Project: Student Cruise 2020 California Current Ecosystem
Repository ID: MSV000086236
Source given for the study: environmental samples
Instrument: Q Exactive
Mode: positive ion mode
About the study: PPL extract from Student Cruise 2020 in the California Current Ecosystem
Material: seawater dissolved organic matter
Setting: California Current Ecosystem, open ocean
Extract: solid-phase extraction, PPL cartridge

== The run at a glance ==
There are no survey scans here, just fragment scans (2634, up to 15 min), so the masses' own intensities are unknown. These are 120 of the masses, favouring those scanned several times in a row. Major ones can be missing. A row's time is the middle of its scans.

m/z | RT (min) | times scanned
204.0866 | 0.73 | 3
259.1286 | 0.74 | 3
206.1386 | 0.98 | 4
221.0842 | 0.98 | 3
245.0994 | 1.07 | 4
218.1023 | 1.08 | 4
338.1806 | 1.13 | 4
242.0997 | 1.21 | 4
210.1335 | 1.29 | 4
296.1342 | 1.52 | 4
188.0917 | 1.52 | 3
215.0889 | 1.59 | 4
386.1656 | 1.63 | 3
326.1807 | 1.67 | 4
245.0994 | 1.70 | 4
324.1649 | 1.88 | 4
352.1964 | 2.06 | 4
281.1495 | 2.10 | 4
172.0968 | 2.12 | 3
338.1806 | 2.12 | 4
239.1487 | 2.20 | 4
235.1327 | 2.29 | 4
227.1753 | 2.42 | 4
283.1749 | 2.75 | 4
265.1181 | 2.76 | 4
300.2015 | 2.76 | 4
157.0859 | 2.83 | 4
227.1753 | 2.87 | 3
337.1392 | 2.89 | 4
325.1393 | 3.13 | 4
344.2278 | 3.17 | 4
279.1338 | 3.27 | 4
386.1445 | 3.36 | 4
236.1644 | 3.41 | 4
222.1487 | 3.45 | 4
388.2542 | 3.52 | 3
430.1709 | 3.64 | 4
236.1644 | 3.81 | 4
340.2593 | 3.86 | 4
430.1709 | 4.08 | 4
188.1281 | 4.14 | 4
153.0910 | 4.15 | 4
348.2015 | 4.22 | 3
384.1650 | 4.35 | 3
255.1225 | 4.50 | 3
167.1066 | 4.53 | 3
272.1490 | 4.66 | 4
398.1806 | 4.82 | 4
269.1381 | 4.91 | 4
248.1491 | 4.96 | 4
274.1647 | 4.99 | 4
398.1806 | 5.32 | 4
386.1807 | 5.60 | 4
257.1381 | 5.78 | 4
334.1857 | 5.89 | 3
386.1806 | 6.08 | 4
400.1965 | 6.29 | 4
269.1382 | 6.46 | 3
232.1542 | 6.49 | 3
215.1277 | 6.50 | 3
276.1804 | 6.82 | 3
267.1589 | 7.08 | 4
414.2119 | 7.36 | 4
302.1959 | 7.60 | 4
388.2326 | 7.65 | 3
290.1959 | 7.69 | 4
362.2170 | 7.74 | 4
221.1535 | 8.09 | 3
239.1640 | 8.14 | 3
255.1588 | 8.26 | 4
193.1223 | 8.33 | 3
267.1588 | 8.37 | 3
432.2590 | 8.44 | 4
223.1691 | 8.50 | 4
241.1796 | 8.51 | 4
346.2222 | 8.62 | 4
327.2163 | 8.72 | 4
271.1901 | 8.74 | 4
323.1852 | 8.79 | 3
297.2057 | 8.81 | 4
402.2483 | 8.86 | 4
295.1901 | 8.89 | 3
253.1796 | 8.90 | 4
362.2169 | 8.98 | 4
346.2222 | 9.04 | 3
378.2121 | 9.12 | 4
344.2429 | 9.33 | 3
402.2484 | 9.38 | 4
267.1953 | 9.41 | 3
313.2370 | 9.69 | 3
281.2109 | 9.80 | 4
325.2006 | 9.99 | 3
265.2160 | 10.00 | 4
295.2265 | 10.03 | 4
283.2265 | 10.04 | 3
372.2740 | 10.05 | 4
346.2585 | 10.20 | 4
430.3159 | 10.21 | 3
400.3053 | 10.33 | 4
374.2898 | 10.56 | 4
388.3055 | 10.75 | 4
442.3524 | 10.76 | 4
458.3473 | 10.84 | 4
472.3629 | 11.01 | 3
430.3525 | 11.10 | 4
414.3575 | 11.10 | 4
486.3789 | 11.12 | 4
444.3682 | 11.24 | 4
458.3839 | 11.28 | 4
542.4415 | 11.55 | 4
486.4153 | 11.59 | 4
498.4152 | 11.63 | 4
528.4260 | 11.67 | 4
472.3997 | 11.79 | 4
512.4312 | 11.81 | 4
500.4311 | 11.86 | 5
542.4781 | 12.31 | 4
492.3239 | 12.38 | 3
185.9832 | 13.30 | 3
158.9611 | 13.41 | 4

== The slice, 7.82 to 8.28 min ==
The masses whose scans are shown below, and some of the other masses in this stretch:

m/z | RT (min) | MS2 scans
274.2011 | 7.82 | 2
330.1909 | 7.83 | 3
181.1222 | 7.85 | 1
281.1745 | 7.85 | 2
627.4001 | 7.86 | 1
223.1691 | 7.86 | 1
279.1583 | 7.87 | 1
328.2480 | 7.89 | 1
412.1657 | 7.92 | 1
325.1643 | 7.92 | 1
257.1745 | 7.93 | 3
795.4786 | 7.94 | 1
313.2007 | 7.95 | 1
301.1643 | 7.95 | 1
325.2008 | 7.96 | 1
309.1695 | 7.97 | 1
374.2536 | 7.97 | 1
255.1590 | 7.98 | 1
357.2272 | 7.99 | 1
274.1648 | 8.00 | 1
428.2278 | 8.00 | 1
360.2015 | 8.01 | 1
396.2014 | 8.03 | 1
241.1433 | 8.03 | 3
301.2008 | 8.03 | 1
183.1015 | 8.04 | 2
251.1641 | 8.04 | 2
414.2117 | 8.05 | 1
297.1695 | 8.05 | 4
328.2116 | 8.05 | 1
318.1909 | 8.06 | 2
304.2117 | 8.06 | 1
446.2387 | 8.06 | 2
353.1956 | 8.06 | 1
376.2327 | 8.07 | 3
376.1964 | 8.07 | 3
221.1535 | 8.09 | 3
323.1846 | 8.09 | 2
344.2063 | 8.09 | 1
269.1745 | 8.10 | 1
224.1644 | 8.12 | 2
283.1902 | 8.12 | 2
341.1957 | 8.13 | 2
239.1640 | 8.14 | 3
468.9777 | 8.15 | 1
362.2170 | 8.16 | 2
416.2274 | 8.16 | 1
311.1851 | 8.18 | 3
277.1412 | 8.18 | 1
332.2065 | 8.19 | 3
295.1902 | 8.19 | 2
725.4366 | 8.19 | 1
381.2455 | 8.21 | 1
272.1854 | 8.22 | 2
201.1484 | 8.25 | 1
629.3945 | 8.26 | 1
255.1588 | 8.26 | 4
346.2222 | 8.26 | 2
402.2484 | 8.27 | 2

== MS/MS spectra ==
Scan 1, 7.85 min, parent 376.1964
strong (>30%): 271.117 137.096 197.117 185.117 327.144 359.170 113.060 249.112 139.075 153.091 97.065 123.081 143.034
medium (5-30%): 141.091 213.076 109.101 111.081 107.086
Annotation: Composition C17H30NO8+; not identified further.
Peak assignments:
- m/z 97.065 C6H9O+
- m/z 107.086 C8H11+
- m/z 109.101 C8H13+
- m/z 111.081 C7H11O+
- m/z 113.060 C6H9O2+
- m/z 139.075 C8H11O2+
- m/z 141.091 C8H13O2+
- m/z 143.034 C6H7O4+
- m/z 153.091 C9H13O2+
- m/z 185.117 C10H17O3+
- m/z 197.117 C11H17O3+
- m/z 213.076 C10H13O5+
- m/z 249.112 C14H17O4+
- m/z 271.117 C13H19O6+
- m/z 327.144 C16H23O7+
- m/z 359.170 C17H27O8+ (NH3 lost)

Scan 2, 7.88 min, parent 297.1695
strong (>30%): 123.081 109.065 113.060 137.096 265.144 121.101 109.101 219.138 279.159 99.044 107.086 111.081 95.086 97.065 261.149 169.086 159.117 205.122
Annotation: Composition C16H25O5+; not identified further.
Peak assignments:
- m/z 95.086 C7H11+
- m/z 97.065 C6H9O+
- m/z 99.044 C5H7O2+
- m/z 107.086 C8H11+
- m/z 109.065 C7H9O+
- m/z 109.101 C8H13+
- m/z 111.081 C7H11O+
- m/z 113.060 C6H9O2+
- m/z 159.117 C12H15+
- m/z 169.086 C9H13O3+
- m/z 205.122 C13H17O2+ (C3H8O3 lost)
- m/z 219.138 C14H19O2+ (C2H6O3 lost)
- m/z 261.149 C16H21O3+ (2 H2O lost)
- m/z 265.144 C15H21O4+ (CH4O lost)
- m/z 279.159 C16H23O4+ (H2O lost)

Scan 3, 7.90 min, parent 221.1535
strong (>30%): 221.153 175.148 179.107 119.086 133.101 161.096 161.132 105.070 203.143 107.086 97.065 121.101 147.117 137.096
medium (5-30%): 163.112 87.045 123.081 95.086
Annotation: Composition C14H21O2+; not identified further.
Peak assignments:
- m/z 87.045 C4H7O2+
- m/z 95.086 C7H11+
- m/z 97.065 C6H9O+
- m/z 105.070 C8H9+
- m/z 107.086 C8H11+
- m/z 119.086 C9H11+
- m/z 147.117 C11H15+ (C3H6O2 lost)
- m/z 161.096 C11H13O+ (C3H8O lost)
- m/z 161.132 C12H17+ (C2H4O2 lost)
- m/z 163.112 C11H15O+ (C3H6O lost)
- m/z 175.148 C13H19+ (CH2O2 lost)
- m/z 179.107 C11H15O2+ (C3H6 lost)
- m/z 203.143 C14H19O+ (H2O lost)
- m/z 221.153 precursor

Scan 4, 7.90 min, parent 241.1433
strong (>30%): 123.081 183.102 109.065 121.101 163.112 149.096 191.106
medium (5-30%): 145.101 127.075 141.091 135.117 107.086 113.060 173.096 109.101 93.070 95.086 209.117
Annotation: Composition C13H21O4+; not identified further.
Peak assignments:
- m/z 93.070 C7H9+
- m/z 95.086 C7H11+
- m/z 107.086 C8H11+
- m/z 109.065 C7H9O+
- m/z 109.101 C8H13+
- m/z 113.060 C6H9O2+
- m/z 127.075 C7H11O2+
- m/z 135.117 C10H15+
- m/z 141.091 C8H13O2+
- m/z 145.101 C11H13+
- m/z 149.096 C10H13O+ (C3H8O3 lost)
- m/z 163.112 C11H15O+ (C2H6O3 lost)
- m/z 173.096 C12H13O+
- m/z 183.102 C10H15O3+ (C3H6O lost)
- m/z 191.106 C12H15O2+
- m/z 209.117 C12H17O3+ (CH4O lost)

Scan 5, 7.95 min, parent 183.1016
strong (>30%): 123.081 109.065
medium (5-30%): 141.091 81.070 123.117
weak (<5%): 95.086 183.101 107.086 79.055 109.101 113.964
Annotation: Composition C10H15O3+; not identified further.
Peak assignments:
- m/z 81.070 C6H9+
- m/z 95.086 C7H11+ (C3H4O3 lost)
- m/z 109.065 C7H9O+ (C3H6O2 lost)
- m/z 141.091 C8H13O2+ (C2H2O lost)
- m/z 183.101 precursor

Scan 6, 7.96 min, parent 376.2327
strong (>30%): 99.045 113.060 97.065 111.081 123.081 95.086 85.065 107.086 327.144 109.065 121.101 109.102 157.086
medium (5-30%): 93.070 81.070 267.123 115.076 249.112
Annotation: Likely formula C18H30O7 ([M+NH4]+, ion C18H34NO7+).
Peak assignments:
- m/z 81.070 C6H9+
- m/z 85.065 C5H9O+
- m/z 93.070 C7H9+
- m/z 95.086 C7H11+
- m/z 97.065 C6H9O+
- m/z 99.045 C5H7O2+
- m/z 107.086 C8H11+
- m/z 109.065 C7H9O+
- m/z 109.102 C8H13+
- m/z 111.081 C7H11O+
- m/z 113.060 C6H9O2+
- m/z 115.076 C6H11O2+
- m/z 157.086 C8H13O3+

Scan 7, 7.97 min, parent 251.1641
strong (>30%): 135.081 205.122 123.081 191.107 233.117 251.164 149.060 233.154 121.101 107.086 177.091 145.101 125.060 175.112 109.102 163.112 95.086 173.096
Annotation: Composition C15H23O3+; not identified further.
Peak assignments:
- m/z 95.086 C7H11+
- m/z 107.086 C8H11+
- m/z 109.102 C8H13+
- m/z 125.060 C7H9O2+
- m/z 135.081 C9H11O+
- m/z 145.101 C11H13+
- m/z 149.060 C9H9O2+
- m/z 163.112 C11H15O+ (C4H8O2 lost)
- m/z 173.096 C12H13O+
- m/z 175.112 C12H15O+ (C3H8O2 lost)
- m/z 177.091 C11H13O2+ (C4H10O lost)
- m/z 191.107 C12H15O2+ (C3H8O lost)
- m/z 205.122 C13H17O2+ (C2H6O lost)
- m/z 233.154 C15H21O2+ (H2O lost)
- m/z 251.164 precursor

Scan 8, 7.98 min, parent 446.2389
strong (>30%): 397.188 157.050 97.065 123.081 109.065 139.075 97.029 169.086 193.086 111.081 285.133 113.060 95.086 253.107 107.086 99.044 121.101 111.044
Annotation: Tentative composition C21H36NO9+. Another ion of the same compound would help confirm this.
Peak assignments:
- m/z 95.086 C7H11+
- m/z 97.029 C5H5O2+
- m/z 97.065 C6H9O+
- m/z 99.044 C5H7O2+
- m/z 107.086 C8H11+
- m/z 109.065 C7H9O+
- m/z 111.044 C6H7O2+
- m/z 111.081 C7H11O+
- m/z 113.060 C6H9O2+
- m/z 139.075 C8H11O2+
- m/z 157.050 C7H9O4+
- m/z 169.086 C9H13O3+
- m/z 193.086 C11H13O3+
- m/z 253.107 C13H17O5+
- m/z 285.133 C14H21O6+

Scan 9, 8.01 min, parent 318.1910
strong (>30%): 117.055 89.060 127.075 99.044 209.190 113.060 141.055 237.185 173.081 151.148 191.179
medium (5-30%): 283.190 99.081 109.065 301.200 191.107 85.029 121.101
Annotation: Composition C15H28NO6+; not identified further.
Peak assignments:
- m/z 85.029 C4H5O2+
- m/z 89.060 C4H9O2+
- m/z 99.044 C5H7O2+
- m/z 99.081 C6H11O+
- m/z 109.065 C7H9O+
- m/z 113.060 C6H9O2+
- m/z 117.055 C5H9O3+
- m/z 127.075 C7H11O2+
- m/z 141.055 C7H9O3+
- m/z 151.148 C11H19+
- m/z 173.081 C8H13O4+
- m/z 191.107 C12H15O2+
- m/z 191.179 C14H23+
- m/z 209.190 C14H25O+

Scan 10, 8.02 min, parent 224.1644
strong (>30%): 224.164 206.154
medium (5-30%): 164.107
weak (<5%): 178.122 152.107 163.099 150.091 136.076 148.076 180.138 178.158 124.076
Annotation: Likely formula C13H21NO2 ([M+H]+, ion C13H22NO2+).
Peak assignments:
- m/z 150.091 C9H12NO+ (C4H10O lost)
- m/z 152.107 C9H14NO+ (C4H8O lost)
- m/z 164.107 C10H14NO+ (C3H8O lost)
- m/z 178.122 C11H16NO+ (C2H6O lost)
- m/z 206.154 C13H20NO+ (H2O lost)
- m/z 224.164 precursor

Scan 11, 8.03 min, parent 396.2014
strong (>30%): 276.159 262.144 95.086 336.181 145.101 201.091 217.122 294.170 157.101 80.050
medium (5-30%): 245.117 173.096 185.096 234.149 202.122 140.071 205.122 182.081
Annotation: Composition C20H30NO7+; not identified further. Class: Carboxylic acids and derivatives.
Peak assignments:
- m/z 80.050 C5H6N+
- m/z 95.086 C7H11+
- m/z 140.071 C7H10NO2+
- m/z 145.101 C11H13+
- m/z 157.101 C12H13+
- m/z 173.096 C12H13O+
- m/z 182.081 C9H12NO3+
- m/z 185.096 C13H13O+
- m/z 201.091 C13H13O2+
- m/z 202.122 C13H16NO+
- m/z 205.122 C13H17O2+
- m/z 217.122 C14H17O2+
- m/z 234.149 C14H20NO2+
- m/z 245.117 C15H17O3+
- m/z 262.144 C15H20NO3+
- m/z 276.159 C16H22NO3+
- m/z 294.170 C16H24NO4+
- m/z 336.181 C18H26NO5+ (C2H4O2 lost)

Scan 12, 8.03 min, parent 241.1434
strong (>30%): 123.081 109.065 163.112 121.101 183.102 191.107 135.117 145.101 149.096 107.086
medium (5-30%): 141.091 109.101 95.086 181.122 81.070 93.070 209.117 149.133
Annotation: Composition C13H21O4+; not identified further.
Peak assignments:
- m/z 81.070 C6H9+
- m/z 93.070 C7H9+
- m/z 95.086 C7H11+
- m/z 107.086 C8H11+
- m/z 109.065 C7H9O+
- m/z 109.101 C8H13+
- m/z 135.117 C10H15+
- m/z 141.091 C8H13O2+
- m/z 145.101 C11H13+
- m/z 149.096 C10H13O+ (C3H8O3 lost)
- m/z 149.133 C11H17+ (C2H4O4 lost)
- m/z 163.112 C11H15O+ (C2H6O3 lost)
- m/z 181.122 C11H17O2+ (C2H4O2 lost)
- m/z 183.102 C10H15O3+ (C3H6O lost)
- m/z 191.107 C12H15O2+
- m/z 209.117 C12H17O3+ (CH4O lost)

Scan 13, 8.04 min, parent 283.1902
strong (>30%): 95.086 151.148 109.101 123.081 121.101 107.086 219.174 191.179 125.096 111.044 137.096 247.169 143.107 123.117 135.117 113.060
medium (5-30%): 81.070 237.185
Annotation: Composition C16H27O4+; not identified further.
Peak assignments:
- m/z 81.070 C6H9+
- m/z 95.086 C7H11+
- m/z 107.086 C8H11+
- m/z 109.101 C8H13+
- m/z 111.044 C6H7O2+
- m/z 113.060 C6H9O2+
- m/z 123.117 C9H15+
- m/z 125.096 C8H13O+
- m/z 135.117 C10H15+
- m/z 143.107 C8H15O2+
- m/z 151.148 C11H19+
- m/z 191.179 C14H23+ (C2H4O4 lost)
- m/z 219.174 C15H23O+ (CH2O2 + H2O lost)
- m/z 237.185 C15H25O2+ (CH2O2 lost)
- m/z 247.169 C16H23O2+ (2 H2O lost)

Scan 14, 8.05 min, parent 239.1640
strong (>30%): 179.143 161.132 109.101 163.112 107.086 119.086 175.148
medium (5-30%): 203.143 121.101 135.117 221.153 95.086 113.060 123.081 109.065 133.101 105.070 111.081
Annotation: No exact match. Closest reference: 7-methylidene-10-oxo-4-propan-2-ylundec-5-enoic acid, C=C(C=CC(CCC(=O)O)C(C)C)CCC(C)=O ([M+H]+ 253.1798), shifted by -14.0157 (-CH2). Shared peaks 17, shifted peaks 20. Likely C14H22O3, observed as [M+H]+. Probably one CH2 fewer (demethylated form or lower homolog); the site is not known. The link is tentative.
Peak assignments:
- m/z 95.086 C7H11+
- m/z 105.070 C8H9+
- m/z 107.086 C8H11+
- m/z 109.065 C7H9O+
- m/z 109.101 C8H13+
- m/z 111.081 C7H11O+
- m/z 113.060 C6H9O2+
- m/z 119.086 C9H11+
- m/z 135.117 C10H15+
- m/z 161.132 C12H17+ (C2H6O3 lost)
- m/z 163.112 C11H15O+ (C3H8O2 lost)
- m/z 175.148 C13H19+ (CH2O2 + H2O lost)
- m/z 179.143 C12H19O+ (C2H4O2 lost)
- m/z 203.143 C14H19O+ (2 H2O lost)
- m/z 221.153 C14H21O2+ (H2O lost)

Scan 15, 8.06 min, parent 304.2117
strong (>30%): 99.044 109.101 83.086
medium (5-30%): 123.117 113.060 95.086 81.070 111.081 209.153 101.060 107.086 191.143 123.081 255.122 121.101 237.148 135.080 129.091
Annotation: Likely formula C15H26O5 ([M+NH4]+, ion C15H30NO5+).
Peak assignments:
- m/z 81.070 C6H9+
- m/z 83.086 C6H11+
- m/z 95.086 C7H11+
- m/z 99.044 C5H7O2+
- m/z 101.060 C5H9O2+
- m/z 107.086 C8H11+
- m/z 109.101 C8H13+
- m/z 111.081 C7H11O+
- m/z 113.060 C6H9O2+
- m/z 123.117 C9H15+
- m/z 129.091 C7H13O2+
- m/z 135.080 C9H11O+
- m/z 191.143 C13H19O+
- m/z 209.153 C13H21O2+
- m/z 237.148 C14H21O3+

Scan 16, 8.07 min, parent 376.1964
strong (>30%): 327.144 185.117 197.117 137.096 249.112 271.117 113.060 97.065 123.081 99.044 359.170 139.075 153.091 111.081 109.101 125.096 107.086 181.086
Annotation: Composition C17H30NO8+; not identified further.
Peak assignments:
- m/z 97.065 C6H9O+
- m/z 99.044 C5H7O2+
- m/z 107.086 C8H11+
- m/z 109.101 C8H13+
- m/z 111.081 C7H11O+
- m/z 113.060 C6H9O2+
- m/z 125.096 C8H13O+
- m/z 139.075 C8H11O2+
- m/z 153.091 C9H13O2+
- m/z 181.086 C10H13O3+
- m/z 185.117 C10H17O3+
- m/z 197.117 C11H17O3+
- m/z 249.112 C14H17O4+
- m/z 271.117 C13H19O6+
- m/z 327.144 C16H23O7+
- m/z 359.170 C17H27O8+ (NH3 lost)

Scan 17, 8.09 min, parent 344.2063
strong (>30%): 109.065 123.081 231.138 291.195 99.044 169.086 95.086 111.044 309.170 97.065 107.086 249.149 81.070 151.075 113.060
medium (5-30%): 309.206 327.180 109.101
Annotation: Likely formula C17H26O6 ([M+NH4]+, ion C17H30NO6+).
Peak assignments:
- m/z 81.070 C6H9+
- m/z 95.086 C7H11+
- m/z 97.065 C6H9O+
- m/z 99.044 C5H7O2+
- m/z 107.086 C8H11+
- m/z 109.065 C7H9O+
- m/z 109.101 C8H13+
- m/z 111.044 C6H7O2+
- m/z 113.060 C6H9O2+
- m/z 151.075 C9H11O2+
- m/z 169.086 C9H13O3+
- m/z 231.138 C15H19O2+
- m/z 249.149 C15H21O3+
- m/z 309.170 C17H25O5+ (H2O + NH3 lost)
- m/z 327.180 C17H27O6+ (NH3 lost)

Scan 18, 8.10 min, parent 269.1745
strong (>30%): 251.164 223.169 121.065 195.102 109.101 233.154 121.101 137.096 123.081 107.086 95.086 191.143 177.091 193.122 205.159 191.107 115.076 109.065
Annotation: Likely formula C15H24O4 ([M+H]+, ion C15H25O4+).
Peak assignments:
- m/z 95.086 C7H11+
- m/z 107.086 C8H11+
- m/z 109.065 C7H9O+
- m/z 109.101 C8H13+
- m/z 115.076 C6H11O2+
- m/z 121.065 C8H9O+
- m/z 191.107 C12H15O2+
- m/z 191.143 C13H19O+ (C2H6O3 lost)
- m/z 193.122 C12H17O2+ (C3H8O2 lost)
- m/z 195.102 C11H15O3+ (C4H10O lost)
- m/z 205.159 C14H21O+ (CH2O2 + H2O lost)
- m/z 223.169 C14H23O2+ (CH2O2 lost)
- m/z 233.154 C15H21O2+ (2 H2O lost)
- m/z 251.164 C15H23O3+ (H2O lost)

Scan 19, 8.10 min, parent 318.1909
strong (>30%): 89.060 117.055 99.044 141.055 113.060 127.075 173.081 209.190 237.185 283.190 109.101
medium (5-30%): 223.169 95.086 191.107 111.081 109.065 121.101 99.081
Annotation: Composition C15H28NO6+; not identified further.
Peak assignments:
- m/z 89.060 C4H9O2+
- m/z 95.086 C7H11+
- m/z 99.044 C5H7O2+
- m/z 99.081 C6H11O+
- m/z 109.065 C7H9O+
- m/z 109.101 C8H13+
- m/z 111.081 C7H11O+
- m/z 113.060 C6H9O2+
- m/z 117.055 C5H9O3+
- m/z 127.075 C7H11O2+
- m/z 141.055 C7H9O3+
- m/z 173.081 C8H13O4+
- m/z 191.107 C12H15O2+
- m/z 209.190 C14H25O+
- m/z 223.169 C14H23O2+ (CH5NO4 lost)

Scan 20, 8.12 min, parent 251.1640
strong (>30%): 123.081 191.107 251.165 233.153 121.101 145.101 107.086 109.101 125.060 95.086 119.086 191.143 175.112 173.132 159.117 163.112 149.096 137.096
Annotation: Composition C15H23O3+; not identified further.
Peak assignments:
- m/z 95.086 C7H11+
- m/z 107.086 C8H11+
- m/z 109.101 C8H13+
- m/z 119.086 C9H11+
- m/z 125.060 C7H9O2+
- m/z 145.101 C11H13+
- m/z 149.096 C10H13O+
- m/z 159.117 C12H15+ (C3H8O3 lost)
- m/z 163.112 C11H15O+ (C4H8O2 lost)
- m/z 173.132 C13H17+ (C2H6O3 lost)
- m/z 175.112 C12H15O+ (C3H8O2 lost)
- m/z 191.107 C12H15O2+ (C3H8O lost)
- m/z 191.143 C13H19O+ (C2H4O2 lost)
- m/z 233.153 C15H21O2+ (H2O lost)
- m/z 251.165 precursor

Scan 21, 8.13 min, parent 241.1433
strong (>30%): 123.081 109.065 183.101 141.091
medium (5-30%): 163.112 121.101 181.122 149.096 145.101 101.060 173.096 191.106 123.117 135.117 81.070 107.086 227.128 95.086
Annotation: Composition C13H21O4+; not identified further.
Peak assignments:
- m/z 81.070 C6H9+
- m/z 95.086 C7H11+
- m/z 101.060 C5H9O2+
- m/z 107.086 C8H11+
- m/z 109.065 C7H9O+
- m/z 123.117 C9H15+
- m/z 135.117 C10H15+
- m/z 141.091 C8H13O2+
- m/z 145.101 C11H13+
- m/z 149.096 C10H13O+ (C3H8O3 lost)
- m/z 163.112 C11H15O+ (C2H6O3 lost)
- m/z 173.096 C12H13O+
- m/z 181.122 C11H17O2+ (C2H4O2 lost)
- m/z 183.101 C10H15O3+ (C3H6O lost)
- m/z 191.106 C12H15O2+
- m/z 227.128 C12H19O4+ (CH2 lost)

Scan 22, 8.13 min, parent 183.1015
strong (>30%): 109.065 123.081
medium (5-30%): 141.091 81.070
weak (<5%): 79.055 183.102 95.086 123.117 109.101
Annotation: Composition C10H15O3+; not identified further.
Peak assignments:
- m/z 81.070 C6H9+
- m/z 109.065 C7H9O+ (C3H6O2 lost)
- m/z 141.091 C8H13O2+ (C2H2O lost)
- m/z 183.102 precursor

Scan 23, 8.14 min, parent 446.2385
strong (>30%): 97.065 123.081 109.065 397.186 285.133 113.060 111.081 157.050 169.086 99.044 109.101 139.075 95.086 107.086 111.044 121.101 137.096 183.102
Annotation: Likely formula C21H32O9 ([M+NH4]+, ion C21H36NO9+).
Peak assignments:
- m/z 95.086 C7H11+
- m/z 97.065 C6H9O+
- m/z 99.044 C5H7O2+
- m/z 107.086 C8H11+
- m/z 109.065 C7H9O+
- m/z 109.101 C8H13+
- m/z 111.044 C6H7O2+
- m/z 111.081 C7H11O+
- m/z 113.060 C6H9O2+
- m/z 139.075 C8H11O2+
- m/z 157.050 C7H9O4+
- m/z 169.086 C9H13O3+
- m/z 183.102 C10H15O3+
- m/z 285.133 C14H21O6+
- m/z 397.186 C20H29O8+

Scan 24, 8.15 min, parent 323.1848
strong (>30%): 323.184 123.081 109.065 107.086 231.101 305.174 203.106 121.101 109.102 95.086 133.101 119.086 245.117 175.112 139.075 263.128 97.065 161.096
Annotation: Composition C18H27O5+; not identified further.
Peak assignments:
- m/z 95.086 C7H11+
- m/z 97.065 C6H9O+
- m/z 107.086 C8H11+
- m/z 109.065 C7H9O+
- m/z 109.102 C8H13+
- m/z 119.086 C9H11+
- m/z 139.075 C8H11O2+
- m/z 161.096 C11H13O+
- m/z 175.112 C12H15O+
- m/z 203.106 C13H15O2+
- m/z 245.117 C15H17O3+
- m/z 263.128 C15H19O4+ (C3H8O lost)
- m/z 305.174 C18H25O4+ (H2O lost)
- m/z 323.184 precursor

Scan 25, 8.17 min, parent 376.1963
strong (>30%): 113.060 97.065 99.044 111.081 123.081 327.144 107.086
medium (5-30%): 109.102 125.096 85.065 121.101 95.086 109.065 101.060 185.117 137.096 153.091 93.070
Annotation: Likely formula C17H26O8 ([M+NH4]+, ion C17H30NO8+).
Peak assignments:
- m/z 85.065 C5H9O+
- m/z 93.070 C7H9+
- m/z 95.086 C7H11+
- m/z 97.065 C6H9O+
- m/z 99.044 C5H7O2+
- m/z 101.060 C5H9O2+
- m/z 107.086 C8H11+
- m/z 109.065 C7H9O+
- m/z 109.102 C8H13+
- m/z 111.081 C7H11O+
- m/z 113.060 C6H9O2+
- m/z 125.096 C8H13O+
- m/z 153.091 C9H13O2+
- m/z 185.117 C10H17O3+
- m/z 327.144 C16H23O7+

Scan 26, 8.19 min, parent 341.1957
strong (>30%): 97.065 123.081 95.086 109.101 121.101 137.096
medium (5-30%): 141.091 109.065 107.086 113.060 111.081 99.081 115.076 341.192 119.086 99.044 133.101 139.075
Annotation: This mass peaks at the same time as that of scan 6, and together they fit one molecule, C18H30O7, as [M+NH4]+ there and [M+H-H2O]+ here. That would make the ion C18H29O6+.
Peak assignments:
- m/z 95.086 C7H11+
- m/z 97.065 C6H9O+
- m/z 99.044 C5H7O2+
- m/z 99.081 C6H11O+
- m/z 107.086 C8H11+
- m/z 109.065 C7H9O+
- m/z 109.101 C8H13+
- m/z 111.081 C7H11O+
- m/z 113.060 C6H9O2+
- m/z 115.076 C6H11O2+
- m/z 119.086 C9H11+
- m/z 139.075 C8H11O2+
- m/z 141.091 C8H13O2+
- m/z 341.192 precursor

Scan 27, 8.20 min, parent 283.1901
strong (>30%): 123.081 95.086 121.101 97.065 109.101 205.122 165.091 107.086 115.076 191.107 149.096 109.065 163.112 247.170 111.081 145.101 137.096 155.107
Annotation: Composition C16H27O4+; not identified further.
Peak assignments:
- m/z 95.086 C7H11+
- m/z 97.065 C6H9O+
- m/z 107.086 C8H11+
- m/z 109.065 C7H9O+
- m/z 109.101 C8H13+
- m/z 111.081 C7H11O+
- m/z 115.076 C6H11O2+
- m/z 145.101 C11H13+
- m/z 149.096 C10H13O+
- m/z 155.107 C9H15O2+
- m/z 163.112 C11H15O+
- m/z 165.091 C10H13O2+
- m/z 205.122 C13H17O2+
- m/z 247.170 C16H23O2+ (2 H2O lost)

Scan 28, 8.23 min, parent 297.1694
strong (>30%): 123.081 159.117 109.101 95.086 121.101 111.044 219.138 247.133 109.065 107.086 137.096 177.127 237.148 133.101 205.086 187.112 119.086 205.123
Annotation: Likely formula C16H24O5 ([M+H]+, ion C16H25O5+).
Chance of each structure for C16H24O5 [M+H]+:
- 8% COC1=C(C)C2CCC(C)C3CCC4(C)OOC23C(O1)O4
- 5% 7-O-Methylpseudomajucin, COC12CC34CC(=O)OC3(CC(O)C4C)C(C)(CO1)C2C
- 87% something else
Peak assignments:
- m/z 95.086 C7H11+
- m/z 107.086 C8H11+
- m/z 109.065 C7H9O+
- m/z 109.101 C8H13+
- m/z 111.044 C6H7O2+
- m/z 119.086 C9H11+
- m/z 159.117 C12H15+
- m/z 177.127 C12H17O+
- m/z 187.112 C13H15O+
- m/z 205.123 C13H17O2+ (C3H8O3 lost)
- m/z 219.138 C14H19O2+ (C2H6O3 lost)
- m/z 237.148 C14H21O3+ (C2H4O2 lost)
- m/z 247.133 C15H19O3+

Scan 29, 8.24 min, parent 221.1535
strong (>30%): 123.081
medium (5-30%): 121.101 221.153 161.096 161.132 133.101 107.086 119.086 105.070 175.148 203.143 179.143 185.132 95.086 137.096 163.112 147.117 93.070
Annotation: Comes out with scan 14, and the two masses fit one molecule, C14H22O3, as [M+H]+ there and [M+H-H2O]+ here. That would make the ion C14H21O2+.
Peak assignments:
- m/z 93.070 C7H9+
- m/z 95.086 C7H11+
- m/z 105.070 C8H9+
- m/z 107.086 C8H11+
- m/z 119.086 C9H11+
- m/z 147.117 C11H15+ (C3H6O2 lost)
- m/z 161.096 C11H13O+ (C3H8O lost)
- m/z 161.132 C12H17+ (C2H4O2 lost)
- m/z 163.112 C11H15O+ (C3H6O lost)
- m/z 175.148 C13H19+ (CH2O2 lost)
- m/z 179.143 C12H19O+ (C2H2O lost)
- m/z 185.132 C14H17+ (2 H2O lost)
- m/z 203.143 C14H19O+ (H2O lost)
- m/z 221.153 precursor

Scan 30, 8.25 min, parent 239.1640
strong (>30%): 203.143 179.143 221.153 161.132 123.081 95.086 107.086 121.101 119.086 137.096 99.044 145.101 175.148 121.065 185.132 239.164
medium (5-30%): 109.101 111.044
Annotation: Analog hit: 5-hydroxyculmorin | CC1(C)C(O)CCC2(C)C3C(O)CC2(C)C(O)C31 | [M+H-H2O]+ | delta +1.9793 | +O -CH2. (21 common, 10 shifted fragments) Ion formula C14H23O3+. The scaffold is a hypothesis.
Peak assignments:
- m/z 95.086 C7H11+
- m/z 99.044 C5H7O2+
- m/z 107.086 C8H11+
- m/z 109.101 C8H13+
- m/z 111.044 C6H7O2+
- m/z 119.086 C9H11+
- m/z 121.065 C8H9O+
- m/z 145.101 C11H13+
- m/z 161.132 C12H17+ (C2H6O3 lost)
- m/z 175.148 C13H19+ (CH2O2 + H2O lost)
- m/z 179.143 C12H19O+ (C2H4O2 lost)
- m/z 203.143 C14H19O+ (2 H2O lost)
- m/z 221.153 C14H21O2+ (H2O lost)
- m/z 239.164 precursor

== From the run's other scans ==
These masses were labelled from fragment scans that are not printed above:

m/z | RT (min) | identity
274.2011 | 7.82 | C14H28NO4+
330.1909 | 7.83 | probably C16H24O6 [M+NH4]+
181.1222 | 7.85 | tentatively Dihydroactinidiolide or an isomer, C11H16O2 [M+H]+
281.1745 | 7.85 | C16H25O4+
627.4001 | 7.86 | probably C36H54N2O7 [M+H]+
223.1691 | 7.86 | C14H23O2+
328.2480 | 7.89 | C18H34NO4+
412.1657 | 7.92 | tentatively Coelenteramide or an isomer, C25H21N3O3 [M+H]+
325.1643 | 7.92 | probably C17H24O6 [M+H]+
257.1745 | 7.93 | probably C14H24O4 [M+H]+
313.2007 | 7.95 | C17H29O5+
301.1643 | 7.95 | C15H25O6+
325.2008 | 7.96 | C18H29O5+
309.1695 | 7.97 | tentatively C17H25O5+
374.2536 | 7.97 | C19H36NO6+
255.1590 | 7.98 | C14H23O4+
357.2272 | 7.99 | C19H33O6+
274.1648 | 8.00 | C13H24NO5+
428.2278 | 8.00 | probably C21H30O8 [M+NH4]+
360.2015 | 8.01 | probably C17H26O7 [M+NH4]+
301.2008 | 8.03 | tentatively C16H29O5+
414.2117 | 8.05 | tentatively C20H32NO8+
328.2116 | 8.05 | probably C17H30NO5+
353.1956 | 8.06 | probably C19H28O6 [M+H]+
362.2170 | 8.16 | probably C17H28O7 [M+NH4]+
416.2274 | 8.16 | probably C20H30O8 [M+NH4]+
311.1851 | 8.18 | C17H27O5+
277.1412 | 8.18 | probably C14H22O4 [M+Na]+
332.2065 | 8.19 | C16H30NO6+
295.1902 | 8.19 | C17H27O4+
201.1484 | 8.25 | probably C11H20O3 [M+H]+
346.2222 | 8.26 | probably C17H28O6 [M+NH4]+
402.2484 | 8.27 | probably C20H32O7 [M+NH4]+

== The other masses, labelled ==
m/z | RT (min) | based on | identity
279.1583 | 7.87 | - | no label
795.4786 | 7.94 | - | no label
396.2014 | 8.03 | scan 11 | C20H30NO7+
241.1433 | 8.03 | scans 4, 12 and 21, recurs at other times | C13H21O4+ (perhaps background, or a peak's tail)
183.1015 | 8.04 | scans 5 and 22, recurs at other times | C10H15O3+ (perhaps background, or a peak's tail)
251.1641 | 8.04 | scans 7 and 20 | C15H23O3+
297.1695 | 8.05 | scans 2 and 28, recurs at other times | probably C16H24O5 [M+H]+ (perhaps background, or a peak's tail)
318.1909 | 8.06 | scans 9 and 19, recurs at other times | C15H28NO6+ (perhaps background, or a peak's tail)
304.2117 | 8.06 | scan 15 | probably C15H26O5 [M+NH4]+
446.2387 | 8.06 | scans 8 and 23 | probably C21H32O9 [M+NH4]+
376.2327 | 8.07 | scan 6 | probably C18H30O7 [M+NH4]+
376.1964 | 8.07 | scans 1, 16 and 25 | probably C17H26O8 [M+NH4]+
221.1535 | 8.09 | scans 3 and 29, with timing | probably [M+H-H2O]+ of the molecule that gives 239.1640 (C14H22O3)
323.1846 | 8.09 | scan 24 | C18H27O5+
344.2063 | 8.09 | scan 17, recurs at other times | probably C17H26O6 [M+NH4]+ (perhaps background, or a peak's tail)
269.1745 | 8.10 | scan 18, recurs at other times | probably C15H24O4 [M+H]+ (perhaps background, or a peak's tail)
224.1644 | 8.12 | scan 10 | probably C13H21NO2 [M+H]+
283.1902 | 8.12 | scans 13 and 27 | C16H27O4+
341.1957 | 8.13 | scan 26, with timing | probably [M+H-H2O]+ of the molecule that gives 376.2327 (C18H30O7)
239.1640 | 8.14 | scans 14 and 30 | probably C14H22O3 [M+H]+
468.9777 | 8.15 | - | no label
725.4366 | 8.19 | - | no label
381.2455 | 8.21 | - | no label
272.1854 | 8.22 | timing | probably [M+NH4]+ of the molecule that gives 277.1412 (C14H22O4)
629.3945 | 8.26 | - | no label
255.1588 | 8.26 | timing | probably [M+H]+ of the molecule that gives 277.1412 (C14H22O4)

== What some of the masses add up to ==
- At 8.07 min, 2 masses probably come from one molecule, C18H30O7: 376.2327 [M+NH4]+ and 341.1957 [M+H-H2O]+.
- At 8.14 min, 2 masses probably come from one molecule, C14H22O3: 239.1640 [M+H]+ and 221.1535 [M+H-H2O]+.
- At 8.18 min, 3 masses probably come from one molecule, C14H22O4: 277.1412 [M+Na]+, 255.1588 [M+H]+ and 272.1854 [M+NH4]+.